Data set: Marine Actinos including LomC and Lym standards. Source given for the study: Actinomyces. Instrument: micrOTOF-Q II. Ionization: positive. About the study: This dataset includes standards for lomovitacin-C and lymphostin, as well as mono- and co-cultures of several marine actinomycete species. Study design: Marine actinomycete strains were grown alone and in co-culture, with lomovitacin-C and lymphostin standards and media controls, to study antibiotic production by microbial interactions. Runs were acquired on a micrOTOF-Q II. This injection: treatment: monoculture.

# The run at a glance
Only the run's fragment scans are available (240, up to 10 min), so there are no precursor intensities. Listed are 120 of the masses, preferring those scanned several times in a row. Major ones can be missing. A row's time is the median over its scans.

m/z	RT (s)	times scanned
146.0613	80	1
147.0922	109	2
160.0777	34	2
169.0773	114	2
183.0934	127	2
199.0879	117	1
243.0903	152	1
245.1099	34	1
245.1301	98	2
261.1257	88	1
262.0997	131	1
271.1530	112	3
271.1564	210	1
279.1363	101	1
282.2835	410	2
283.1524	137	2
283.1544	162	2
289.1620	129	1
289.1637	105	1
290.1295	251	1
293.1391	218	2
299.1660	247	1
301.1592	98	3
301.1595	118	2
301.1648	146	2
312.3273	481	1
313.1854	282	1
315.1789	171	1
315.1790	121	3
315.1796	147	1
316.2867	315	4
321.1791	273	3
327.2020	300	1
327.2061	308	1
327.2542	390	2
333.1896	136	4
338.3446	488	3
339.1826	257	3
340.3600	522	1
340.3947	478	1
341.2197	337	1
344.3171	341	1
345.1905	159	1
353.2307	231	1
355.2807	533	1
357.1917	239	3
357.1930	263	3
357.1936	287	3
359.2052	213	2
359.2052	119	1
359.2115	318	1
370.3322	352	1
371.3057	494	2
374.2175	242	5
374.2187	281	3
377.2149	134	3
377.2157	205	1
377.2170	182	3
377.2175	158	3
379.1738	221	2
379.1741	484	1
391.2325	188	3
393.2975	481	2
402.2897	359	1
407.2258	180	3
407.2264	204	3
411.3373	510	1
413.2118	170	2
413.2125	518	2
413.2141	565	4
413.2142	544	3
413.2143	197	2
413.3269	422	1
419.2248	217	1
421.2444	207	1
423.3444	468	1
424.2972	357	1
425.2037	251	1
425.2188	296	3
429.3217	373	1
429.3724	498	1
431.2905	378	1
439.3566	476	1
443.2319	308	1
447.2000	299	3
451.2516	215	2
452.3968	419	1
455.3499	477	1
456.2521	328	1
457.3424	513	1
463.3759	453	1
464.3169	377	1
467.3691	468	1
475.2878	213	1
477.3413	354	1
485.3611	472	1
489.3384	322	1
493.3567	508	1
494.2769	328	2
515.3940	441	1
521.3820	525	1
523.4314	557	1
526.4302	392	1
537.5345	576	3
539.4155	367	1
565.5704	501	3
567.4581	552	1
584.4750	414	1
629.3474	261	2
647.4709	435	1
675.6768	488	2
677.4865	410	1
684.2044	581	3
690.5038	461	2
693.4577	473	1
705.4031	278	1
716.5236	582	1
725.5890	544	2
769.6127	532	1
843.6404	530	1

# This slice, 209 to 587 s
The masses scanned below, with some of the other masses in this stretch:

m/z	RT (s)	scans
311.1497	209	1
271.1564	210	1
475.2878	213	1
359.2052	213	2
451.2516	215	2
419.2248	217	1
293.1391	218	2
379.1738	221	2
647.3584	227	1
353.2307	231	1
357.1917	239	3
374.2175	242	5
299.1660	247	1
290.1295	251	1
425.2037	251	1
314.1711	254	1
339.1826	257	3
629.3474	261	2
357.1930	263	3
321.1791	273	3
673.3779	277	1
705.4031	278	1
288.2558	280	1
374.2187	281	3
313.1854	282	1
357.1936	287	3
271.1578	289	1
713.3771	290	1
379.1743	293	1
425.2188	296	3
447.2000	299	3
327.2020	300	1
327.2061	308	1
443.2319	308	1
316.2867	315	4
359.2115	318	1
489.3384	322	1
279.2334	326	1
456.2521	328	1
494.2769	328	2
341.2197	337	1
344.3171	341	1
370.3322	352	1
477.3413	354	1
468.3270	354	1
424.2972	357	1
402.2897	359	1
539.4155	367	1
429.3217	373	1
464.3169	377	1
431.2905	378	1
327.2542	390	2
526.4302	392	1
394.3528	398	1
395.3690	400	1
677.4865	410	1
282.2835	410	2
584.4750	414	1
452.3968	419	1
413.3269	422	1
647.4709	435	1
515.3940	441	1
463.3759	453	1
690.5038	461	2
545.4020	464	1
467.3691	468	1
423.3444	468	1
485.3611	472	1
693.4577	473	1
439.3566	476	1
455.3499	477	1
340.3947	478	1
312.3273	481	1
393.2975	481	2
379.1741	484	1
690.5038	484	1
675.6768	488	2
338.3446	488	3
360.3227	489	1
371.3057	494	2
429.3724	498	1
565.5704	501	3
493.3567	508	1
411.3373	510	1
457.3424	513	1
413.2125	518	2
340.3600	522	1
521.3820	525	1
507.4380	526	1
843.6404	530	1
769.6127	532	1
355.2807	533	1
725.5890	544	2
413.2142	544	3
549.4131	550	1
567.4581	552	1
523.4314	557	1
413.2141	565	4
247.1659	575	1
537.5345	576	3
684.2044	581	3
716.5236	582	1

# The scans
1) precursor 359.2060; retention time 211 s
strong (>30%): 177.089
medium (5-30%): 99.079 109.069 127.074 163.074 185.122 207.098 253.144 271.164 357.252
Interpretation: Tentatively COCN(CO)c1nc(N(COC)COC)nc(N(COC)COC)n1 or a related isomer (C14H28N6O6, [M+H-H2O]+). (p = 0.56).
Fragment ions:
- m/z 99.079 C6H11O+
- m/z 163.074 C6H7N6+
- m/z 207.098 C7H15N2O5+ (loss of C7H12N4)
- m/z 253.144 C10H17N6O2+ (loss of C4H10O3)
Structure candidates for C14H28N6O6 [M+H-H2O]+, most likely first:
- COCN(CO)c1nc(N(COC)COC)nc(N(COC)COC)n1 0.21
- something else 0.79

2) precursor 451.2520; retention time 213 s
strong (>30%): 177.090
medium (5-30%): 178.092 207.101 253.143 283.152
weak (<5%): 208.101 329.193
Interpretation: Formula candidates: C21H40O8P+ 0.11.

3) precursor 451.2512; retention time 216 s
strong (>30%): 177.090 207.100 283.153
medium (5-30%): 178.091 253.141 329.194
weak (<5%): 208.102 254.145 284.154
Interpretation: Formula candidates: C21H40O8P+ 0.09.

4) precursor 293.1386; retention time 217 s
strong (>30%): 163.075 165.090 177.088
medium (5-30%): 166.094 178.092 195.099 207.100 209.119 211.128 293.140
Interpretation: No annotation.

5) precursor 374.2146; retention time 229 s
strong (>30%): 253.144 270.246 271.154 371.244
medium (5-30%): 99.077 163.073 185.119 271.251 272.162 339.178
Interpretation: Best ion formula, uncertain: C18H32NO7+. (p = 0.66).
Fragment ions:
- m/z 185.119 C10H17O3+ (loss of C8H15NO4)
- m/z 253.144 C14H21O4+ (loss of C4H11NO3)
- m/z 271.154 C14H23O5+ (loss of C4H9NO2)
- m/z 339.178 C18H27O6+ (loss of H2O + NH3)

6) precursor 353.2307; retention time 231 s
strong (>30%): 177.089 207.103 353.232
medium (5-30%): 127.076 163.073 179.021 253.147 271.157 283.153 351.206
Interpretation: Formula candidates: C15H33N2O7+ 0.09.

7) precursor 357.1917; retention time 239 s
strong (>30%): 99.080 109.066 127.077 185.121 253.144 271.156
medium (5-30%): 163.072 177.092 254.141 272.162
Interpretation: Formula candidates: C17H30N2O4P+ 0.13. By mass alone: 127.077 C7H11O2+.

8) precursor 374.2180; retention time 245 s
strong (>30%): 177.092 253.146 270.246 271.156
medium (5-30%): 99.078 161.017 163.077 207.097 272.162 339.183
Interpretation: Formula candidates: C18H32NO7+ 0.31.

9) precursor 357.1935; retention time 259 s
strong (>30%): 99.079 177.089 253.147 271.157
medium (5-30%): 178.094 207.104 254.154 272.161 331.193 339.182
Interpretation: Precursor loses H2O to 339.182.

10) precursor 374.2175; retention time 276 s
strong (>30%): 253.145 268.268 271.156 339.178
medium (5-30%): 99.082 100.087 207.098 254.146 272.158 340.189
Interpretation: Precursor loses H2O + NH3 to 339.178. By mass alone: 99.082 C6H11O+.

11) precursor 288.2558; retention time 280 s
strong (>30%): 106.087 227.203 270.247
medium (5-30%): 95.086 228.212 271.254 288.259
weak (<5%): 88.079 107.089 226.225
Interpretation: [M+H]+ of C16H33NO3; probably Lauryl diethanolamide, CCCCCCCCCCCC(=O)N(CCO)CCO or a near isomer. (p = 0.83). Likely class: Fatty Acyls.
Fragment ions:
- m/z 95.086 C7H11+
- m/z 106.087 C4H12NO2+ (loss of C12H22O)
- m/z 227.203 C14H27O2+ (loss of C2H7NO)

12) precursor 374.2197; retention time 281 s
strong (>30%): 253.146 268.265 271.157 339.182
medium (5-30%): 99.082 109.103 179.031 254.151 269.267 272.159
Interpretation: Precursor loses H2O + NH3 to 339.182. By mass alone: 99.082 C6H11O+.

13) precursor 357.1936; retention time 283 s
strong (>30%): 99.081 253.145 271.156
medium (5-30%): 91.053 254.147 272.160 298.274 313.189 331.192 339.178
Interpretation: Formula candidates: C19H25N4O3+ 0.25.

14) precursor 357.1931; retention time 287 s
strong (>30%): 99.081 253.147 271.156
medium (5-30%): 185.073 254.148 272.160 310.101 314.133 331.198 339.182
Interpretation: Formula candidates: C19H25N4O3+ 0.38. Precursor loses H2O to 339.182.

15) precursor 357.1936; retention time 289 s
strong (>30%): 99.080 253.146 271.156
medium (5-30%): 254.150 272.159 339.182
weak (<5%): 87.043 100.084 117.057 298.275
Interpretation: Formula candidates: C17H30N2O4P+ 0.32.

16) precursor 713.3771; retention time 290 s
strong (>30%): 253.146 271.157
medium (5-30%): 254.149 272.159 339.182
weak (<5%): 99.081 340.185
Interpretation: Formula candidates: C36H57O14+ 0.16.

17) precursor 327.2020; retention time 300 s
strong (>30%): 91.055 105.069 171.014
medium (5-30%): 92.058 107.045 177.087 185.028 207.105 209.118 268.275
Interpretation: No annotation.

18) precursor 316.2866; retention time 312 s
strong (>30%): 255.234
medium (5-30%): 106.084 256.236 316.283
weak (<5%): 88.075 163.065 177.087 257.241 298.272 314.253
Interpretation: Best ion formula, uncertain: C18H38NO3+. (p = 0.65).
Fragment ions:
- m/z 255.234 C16H31O2+ (loss of C2H7NO)
- m/z 298.272 C18H36NO2+ (loss of H2O)
- m/z 316.283 C18H38NO3+ (precursor)

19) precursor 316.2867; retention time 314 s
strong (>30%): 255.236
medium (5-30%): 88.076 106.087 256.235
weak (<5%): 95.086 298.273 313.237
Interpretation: By mass alone: 106.087 C4H12NO2+, 88.076 C4H10NO+.

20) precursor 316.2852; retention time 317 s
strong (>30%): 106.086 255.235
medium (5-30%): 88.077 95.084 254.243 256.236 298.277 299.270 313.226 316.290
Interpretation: [M+H]+ of C18H37NO3; probably N,N-bis(2-hydroxyethyl)tetradecanamide, CCCCCCCCCCCCCC(=O)N(CCO)CCO or a near isomer. (p = 0.73). Likely class: Fatty Acyls.
Fragment ions:
- m/z 88.077 C4H10NO+
- m/z 106.086 C4H12NO2+
- m/z 255.235 C16H31O2+ (loss of C2H7NO)
- m/z 298.277 C18H36NO2+ (loss of H2O)

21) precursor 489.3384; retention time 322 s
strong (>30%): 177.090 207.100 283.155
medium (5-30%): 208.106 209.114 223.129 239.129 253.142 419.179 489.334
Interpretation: Formula candidates: C25H49N2O5S+ 0.18.

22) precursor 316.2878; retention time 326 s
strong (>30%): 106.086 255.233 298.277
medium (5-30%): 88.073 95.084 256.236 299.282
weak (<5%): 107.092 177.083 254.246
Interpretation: [M+H]+ of C18H37NO3; probably N,N-bis(2-hydroxyethyl)tetradecanamide, CCCCCCCCCCCCCC(=O)N(CCO)CCO or a near isomer. (p = 0.74). Likely class: Fatty Acyls.
Fragment ions:
- m/z 95.084 C7H11+
- m/z 106.086 C4H12NO2+
- m/z 254.246 C16H32NO+ (loss of C2H6O2)
- m/z 255.233 C16H31O2+ (loss of C2H7NO)
- m/z 298.277 C18H36NO2+ (loss of H2O)

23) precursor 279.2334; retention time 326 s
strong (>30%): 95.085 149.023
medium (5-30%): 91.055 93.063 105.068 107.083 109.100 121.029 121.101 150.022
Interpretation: The ion is C18H31O2+. A better scan would help confirm this. Much of the strong signal is not assigned to this ion.

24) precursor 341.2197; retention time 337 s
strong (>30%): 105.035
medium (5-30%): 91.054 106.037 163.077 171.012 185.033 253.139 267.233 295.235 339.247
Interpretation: Best ion formula, uncertain: C15H33O8+. This spectrum alone may not be enough to confirm it. (p = 0.58).
Fragment ions:
- m/z 91.054 C7H7+
- m/z 105.035 C7H5O+
- m/z 163.077 C10H11O2+

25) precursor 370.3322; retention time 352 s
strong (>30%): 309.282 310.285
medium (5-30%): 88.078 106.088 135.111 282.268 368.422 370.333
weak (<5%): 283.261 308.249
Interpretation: Formula candidates: C22H44NO3+ 0.51. Top candidate: [M+H]+ of C22H43NO3. Under C22H44NO3+: assigned product ions: 309.282 C20H37O2+, 283.261 C18H35O2+, 106.088 C4H12NO2+.

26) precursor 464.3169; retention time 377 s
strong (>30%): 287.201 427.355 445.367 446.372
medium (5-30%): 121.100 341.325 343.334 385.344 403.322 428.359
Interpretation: Unknown.

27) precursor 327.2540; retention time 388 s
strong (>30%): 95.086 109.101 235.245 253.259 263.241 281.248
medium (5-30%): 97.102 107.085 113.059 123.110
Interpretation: Ion C19H35O4+, likely [M+H]+ of C19H34O4; structure open. (p = 0.78).
Fragment ions:
- m/z 95.086 C7H11+
- m/z 97.102 C7H13+
- m/z 107.085 C8H11+
- m/z 109.101 C8H13+
- m/z 113.059 C6H9O2+
- m/z 281.248 C18H33O2+ (loss of CH2O2)

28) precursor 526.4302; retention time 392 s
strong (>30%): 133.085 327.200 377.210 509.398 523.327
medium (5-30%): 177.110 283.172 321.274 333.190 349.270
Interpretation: Precursor loses NH3 to 509.398.

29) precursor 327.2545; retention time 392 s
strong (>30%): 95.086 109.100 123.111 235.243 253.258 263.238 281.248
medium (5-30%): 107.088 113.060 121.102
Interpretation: Ion C19H35O4+, likely [M+H]+ of C19H34O4; structure open. (p = 0.78).
Fragment ions:
- m/z 95.086 C7H11+
- m/z 109.100 C8H13+
- m/z 113.060 C6H9O2+
- m/z 121.102 C9H13+
- m/z 235.243 C17H31+ (loss of C2H4O4)
- m/z 263.238 C18H31O+ (loss of CH2O2 + H2O)
- m/z 281.248 C18H33O2+ (loss of CH2O2)

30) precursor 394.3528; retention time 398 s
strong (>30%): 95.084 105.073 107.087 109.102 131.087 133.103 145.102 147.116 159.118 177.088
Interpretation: Formula candidates: C25H48NS+ 0.10. By mass alone: 109.102 C8H13+, 107.087 C8H11+.

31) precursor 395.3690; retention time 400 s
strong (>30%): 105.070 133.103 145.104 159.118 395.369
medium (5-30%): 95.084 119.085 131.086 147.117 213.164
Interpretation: Ion C29H47+, likely [M+H-2H2O]+ of C29H50O2; structure open. (p = 0.87). Likely class: Steroids and steroid derivatives.
Fragment ions:
- m/z 95.084 C7H11+
- m/z 105.070 C8H9+
- m/z 119.085 C9H11+
- m/z 131.086 C10H11+
- m/z 133.103 C10H13+
- m/z 147.117 C11H15+
- m/z 159.118 C12H15+
- m/z 213.164 C16H21+ (loss of C13H26)
- m/z 395.369 C29H47+ (precursor)
Structure candidates for C29H50O2 [M+H-2H2O]+, most likely first:
- Ikshusterol, CCC(CCC(C)C1CCC2C3C(O)C=C4CC(O)CCC4(C)C3CCC12C)C(C)C 0.13
- something else 0.87

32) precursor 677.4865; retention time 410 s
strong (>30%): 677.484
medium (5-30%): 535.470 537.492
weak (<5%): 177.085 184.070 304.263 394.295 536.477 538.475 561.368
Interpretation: No confident match or formula.

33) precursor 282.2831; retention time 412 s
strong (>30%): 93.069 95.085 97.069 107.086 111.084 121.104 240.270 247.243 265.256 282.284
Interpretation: Formula candidates: C18H36NO+ 0.69. Top candidate: [M+H]+ of C18H35NO. Under C18H36NO+: peaks explained: 265.256 C18H33O+, 247.243 C18H31+, 240.270 C16H34N+, 107.086 C8H11+, 95.085 C7H11+, 93.069 C7H9+. Precursor loses NH3 to 265.256, H2O + NH3 to 247.243, C2H2O to 240.270.

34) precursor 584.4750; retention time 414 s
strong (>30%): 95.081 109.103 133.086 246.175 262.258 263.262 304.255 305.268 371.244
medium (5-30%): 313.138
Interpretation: Best ion formula, uncertain: C30H66NO9+. This spectrum alone may not be enough to confirm it. Much of the strong signal is not assigned to this ion.

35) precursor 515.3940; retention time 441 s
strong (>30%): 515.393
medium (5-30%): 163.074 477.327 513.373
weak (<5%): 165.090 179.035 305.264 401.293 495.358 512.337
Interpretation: Best ion formula, uncertain: C27H56NaO7+. Another ion of the same compound would help confirm this.

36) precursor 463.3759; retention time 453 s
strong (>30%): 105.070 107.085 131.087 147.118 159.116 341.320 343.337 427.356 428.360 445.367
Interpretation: Best ion formula, uncertain: C29H51O4+. A better scan would help confirm this. (p = 0.71).
Fragment ions:
- m/z 105.070 C8H9+
- m/z 107.085 C8H11+
- m/z 131.087 C10H11+
- m/z 147.118 C11H15+
- m/z 159.116 C12H15+
- m/z 341.320 C25H41+ (loss of C4H10O4)
- m/z 343.337 C25H43+ (loss of C4H8O4)
- m/z 427.356 C29H47O2+ (loss of 2 H2O)
- m/z 445.367 C29H49O3+ (loss of H2O)

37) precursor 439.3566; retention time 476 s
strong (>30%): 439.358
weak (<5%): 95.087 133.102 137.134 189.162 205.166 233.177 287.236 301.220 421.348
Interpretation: The ion is C30H47O2+. A better scan would help confirm this.

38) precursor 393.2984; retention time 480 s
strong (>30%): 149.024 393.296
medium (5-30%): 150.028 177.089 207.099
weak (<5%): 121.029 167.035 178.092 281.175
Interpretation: Ion C22H42NaO4+, likely [M+Na]+ of C22H42O4; structure open.

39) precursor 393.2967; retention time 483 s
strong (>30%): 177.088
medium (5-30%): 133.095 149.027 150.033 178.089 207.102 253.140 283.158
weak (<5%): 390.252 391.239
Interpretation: Formula candidates: C19H41N2O6+ 0.09. By mass alone: 133.095 C5H13N2O2+.

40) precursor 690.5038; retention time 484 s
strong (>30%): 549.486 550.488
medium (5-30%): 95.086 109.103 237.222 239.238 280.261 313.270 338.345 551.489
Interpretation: Ion C37H73NO8P+, likely [M+H]+ of C37H72NO8P; structure open. (p = 0.94). Likely class: Glycerophospholipids.
Fragment ions:
- m/z 95.086 C7H11+
- m/z 237.222 C16H29O+
- m/z 239.238 C16H31O+
- m/z 280.261 C18H34NO+
- m/z 338.345 C22H44NO+
- m/z 549.486 C35H65O4+ (loss of C2H8NO4P)

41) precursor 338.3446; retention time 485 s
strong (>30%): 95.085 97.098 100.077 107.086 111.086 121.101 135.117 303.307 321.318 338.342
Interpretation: Tentatively the lipid FA 22:1 amide (C22H43NO, [M+H]+). (p = 0.59).
Fragment ions:
- m/z 95.085 C7H11+
- m/z 100.077 C5H10NO+
- m/z 107.086 C8H11+
- m/z 121.101 C9H13+
- m/z 135.117 C10H15+
- m/z 303.307 C22H39+ (loss of H2O + NH3)
- m/z 321.318 C22H41O+ (loss of NH3)
- m/z 338.342 C22H44NO+ (precursor)

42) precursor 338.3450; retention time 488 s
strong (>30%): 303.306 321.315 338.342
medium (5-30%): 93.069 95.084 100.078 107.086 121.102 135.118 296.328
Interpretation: Tentatively the lipid FA 22:1 amide (C22H43NO, [M+H]+). (p = 0.58).
Fragment ions:
- m/z 93.069 C7H9+
- m/z 100.078 C5H10NO+
- m/z 107.086 C8H11+
- m/z 121.102 C9H13+
- m/z 135.118 C10H15+
- m/z 296.328 C20H42N+ (loss of C2H2O)
- m/z 303.306 C22H39+ (loss of H2O + NH3)
- m/z 321.315 C22H41O+ (loss of NH3)
- m/z 338.342 C22H44NO+ (precursor)

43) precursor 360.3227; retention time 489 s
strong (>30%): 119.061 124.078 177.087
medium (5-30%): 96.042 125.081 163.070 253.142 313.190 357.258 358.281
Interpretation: The ion is C22H43NNaO+. Another ion of the same compound would help confirm this. Much of the strong signal is not assigned to this ion.

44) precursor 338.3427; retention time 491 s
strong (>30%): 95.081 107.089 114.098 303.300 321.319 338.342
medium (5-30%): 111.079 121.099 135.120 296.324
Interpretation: The ion is C22H44NO+. A better scan would help confirm this. Much of the strong signal is not assigned to this ion.

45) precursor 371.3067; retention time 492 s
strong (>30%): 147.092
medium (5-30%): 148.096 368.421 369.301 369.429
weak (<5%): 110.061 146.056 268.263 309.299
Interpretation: Formula candidates: C24H39N2O+ 0.18.

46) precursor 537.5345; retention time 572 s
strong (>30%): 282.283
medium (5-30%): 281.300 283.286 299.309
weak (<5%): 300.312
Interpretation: Tentatively N-[2-(hexadecanoylamino)ethyl]hexadecanamide, CCCCCCCCCCCCCCCC(=O)NCCNC(=O)CCCCCCCCCCCCCCC or a related isomer (C34H68N2O2, [M+H]+). (p = 0.68). Likely class: Fatty Acyls.
Fragment ions:
- m/z 282.283 C18H36NO+
- m/z 299.309 C18H39N2O+

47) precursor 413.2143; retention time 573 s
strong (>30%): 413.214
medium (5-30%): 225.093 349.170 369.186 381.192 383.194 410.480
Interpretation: Best ion formula, uncertain: C15H30N6NaO6+.

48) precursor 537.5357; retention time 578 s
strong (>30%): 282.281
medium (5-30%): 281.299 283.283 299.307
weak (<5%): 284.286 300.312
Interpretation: Tentatively N-[2-(hexadecanoylamino)ethyl]hexadecanamide, CCCCCCCCCCCCCCCC(=O)NCCNC(=O)CCCCCCCCCCCCCCC or a related isomer (C34H68N2O2, [M+H]+). (p = 0.68). Likely class: Fatty Acyls.
Fragment ions:
- m/z 282.281 C18H36NO+
- m/z 299.307 C18H39N2O+

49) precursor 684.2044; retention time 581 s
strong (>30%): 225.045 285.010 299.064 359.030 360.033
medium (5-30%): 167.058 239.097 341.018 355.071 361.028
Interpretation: Reads as siloxane background ion. (p = 0.95)

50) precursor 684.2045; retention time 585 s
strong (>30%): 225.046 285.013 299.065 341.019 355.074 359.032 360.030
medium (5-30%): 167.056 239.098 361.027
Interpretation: Reads as siloxane background ion. (p = 0.95)

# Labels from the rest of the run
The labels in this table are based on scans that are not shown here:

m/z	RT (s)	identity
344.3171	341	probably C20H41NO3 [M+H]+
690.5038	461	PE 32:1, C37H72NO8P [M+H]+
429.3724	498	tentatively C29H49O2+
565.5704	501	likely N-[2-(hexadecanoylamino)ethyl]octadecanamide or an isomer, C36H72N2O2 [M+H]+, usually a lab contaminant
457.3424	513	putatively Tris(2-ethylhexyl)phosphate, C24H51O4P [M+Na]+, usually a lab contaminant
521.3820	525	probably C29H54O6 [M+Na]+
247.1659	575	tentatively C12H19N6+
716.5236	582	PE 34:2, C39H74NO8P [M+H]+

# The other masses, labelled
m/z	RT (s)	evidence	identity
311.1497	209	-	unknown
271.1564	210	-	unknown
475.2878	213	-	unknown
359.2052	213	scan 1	tentatively COCN(CO)c1nc(N(COC)COC)nc(N(COC)COC)n1 or an isomer, C14H28N6O6 [M+H-H2O]+, usually a lab contaminant
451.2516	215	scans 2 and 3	unknown
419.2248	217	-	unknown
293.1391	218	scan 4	unknown
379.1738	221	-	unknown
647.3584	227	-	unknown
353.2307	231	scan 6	unknown
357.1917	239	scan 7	unknown
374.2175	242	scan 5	tentatively C18H32NO7+
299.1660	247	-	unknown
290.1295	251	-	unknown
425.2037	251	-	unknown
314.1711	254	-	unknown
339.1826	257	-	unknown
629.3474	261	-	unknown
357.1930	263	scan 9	unknown
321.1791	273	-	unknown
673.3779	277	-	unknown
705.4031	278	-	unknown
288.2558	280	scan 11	likely Lauryl diethanolamide or an isomer, C16H33NO3 [M+H]+, usually a lab contaminant
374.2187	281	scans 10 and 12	unknown
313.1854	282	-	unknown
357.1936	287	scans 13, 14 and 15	unknown
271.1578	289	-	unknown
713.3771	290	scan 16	unknown
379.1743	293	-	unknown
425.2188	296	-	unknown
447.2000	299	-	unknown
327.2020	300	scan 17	unknown
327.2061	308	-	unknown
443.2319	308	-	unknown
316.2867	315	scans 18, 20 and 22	likely N,N-bis(2-hydroxyethyl)tetradecanamide or an isomer, C18H37NO3 [M+H]+, usually a lab contaminant
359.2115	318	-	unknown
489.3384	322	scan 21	unknown
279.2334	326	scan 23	probably C18H31O2+ (the spectrum may be mixed)
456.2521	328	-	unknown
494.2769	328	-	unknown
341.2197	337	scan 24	tentatively C15H33O8+
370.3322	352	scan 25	unknown
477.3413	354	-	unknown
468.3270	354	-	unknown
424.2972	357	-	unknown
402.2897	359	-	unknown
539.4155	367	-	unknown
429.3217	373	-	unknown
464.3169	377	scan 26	unknown
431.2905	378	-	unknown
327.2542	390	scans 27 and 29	probably C19H34O4 [M+H]+
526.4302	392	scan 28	unknown
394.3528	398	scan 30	unknown
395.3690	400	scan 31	probably C29H50O2 [M+H-2H2O]+
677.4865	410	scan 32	unknown
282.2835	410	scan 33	unknown
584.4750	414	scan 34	tentatively C30H66NO9+ (the spectrum may be mixed)
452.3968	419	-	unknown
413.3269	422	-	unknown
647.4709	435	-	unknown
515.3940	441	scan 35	tentatively C27H56NaO7+
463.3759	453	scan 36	tentatively C29H51O4+
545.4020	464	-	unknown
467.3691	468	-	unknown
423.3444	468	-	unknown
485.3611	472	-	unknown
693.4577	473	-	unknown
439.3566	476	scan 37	probably C30H47O2+
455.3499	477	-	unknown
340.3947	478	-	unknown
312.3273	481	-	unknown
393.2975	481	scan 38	probably C22H42O4 [M+Na]+
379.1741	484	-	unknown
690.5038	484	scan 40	probably C37H72NO8P [M+H]+
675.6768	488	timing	probably [2M+H]+ of the molecule that gives 338.3446 (tentatively FA 22:1 amide), usually a lab contaminant
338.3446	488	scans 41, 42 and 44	tentatively FA 22:1 amide, C22H43NO [M+H]+, usually a lab contaminant
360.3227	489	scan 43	probably C22H43NNaO+ (the spectrum may be mixed)
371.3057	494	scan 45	unknown
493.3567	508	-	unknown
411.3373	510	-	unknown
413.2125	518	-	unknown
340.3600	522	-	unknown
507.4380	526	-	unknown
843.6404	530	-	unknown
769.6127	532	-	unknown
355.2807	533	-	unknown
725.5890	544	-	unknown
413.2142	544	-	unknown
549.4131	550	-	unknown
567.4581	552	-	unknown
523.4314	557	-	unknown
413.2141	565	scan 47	tentatively C15H30N6NaO6+
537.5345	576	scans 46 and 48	tentatively N-[2-(hexadecanoylamino)ethyl]hexadecanamide or an isomer, C34H68N2O2 [M+H]+, usually a lab contaminant
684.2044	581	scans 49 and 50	probably a siloxane background ion

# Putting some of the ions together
- At 488 s, 2 masses probably come from one molecule, tentatively FA 22:1 amide (C22H43NO), usually a lab contaminant: 338.3446 [M+H]+ and 675.6768 [2M+H]+.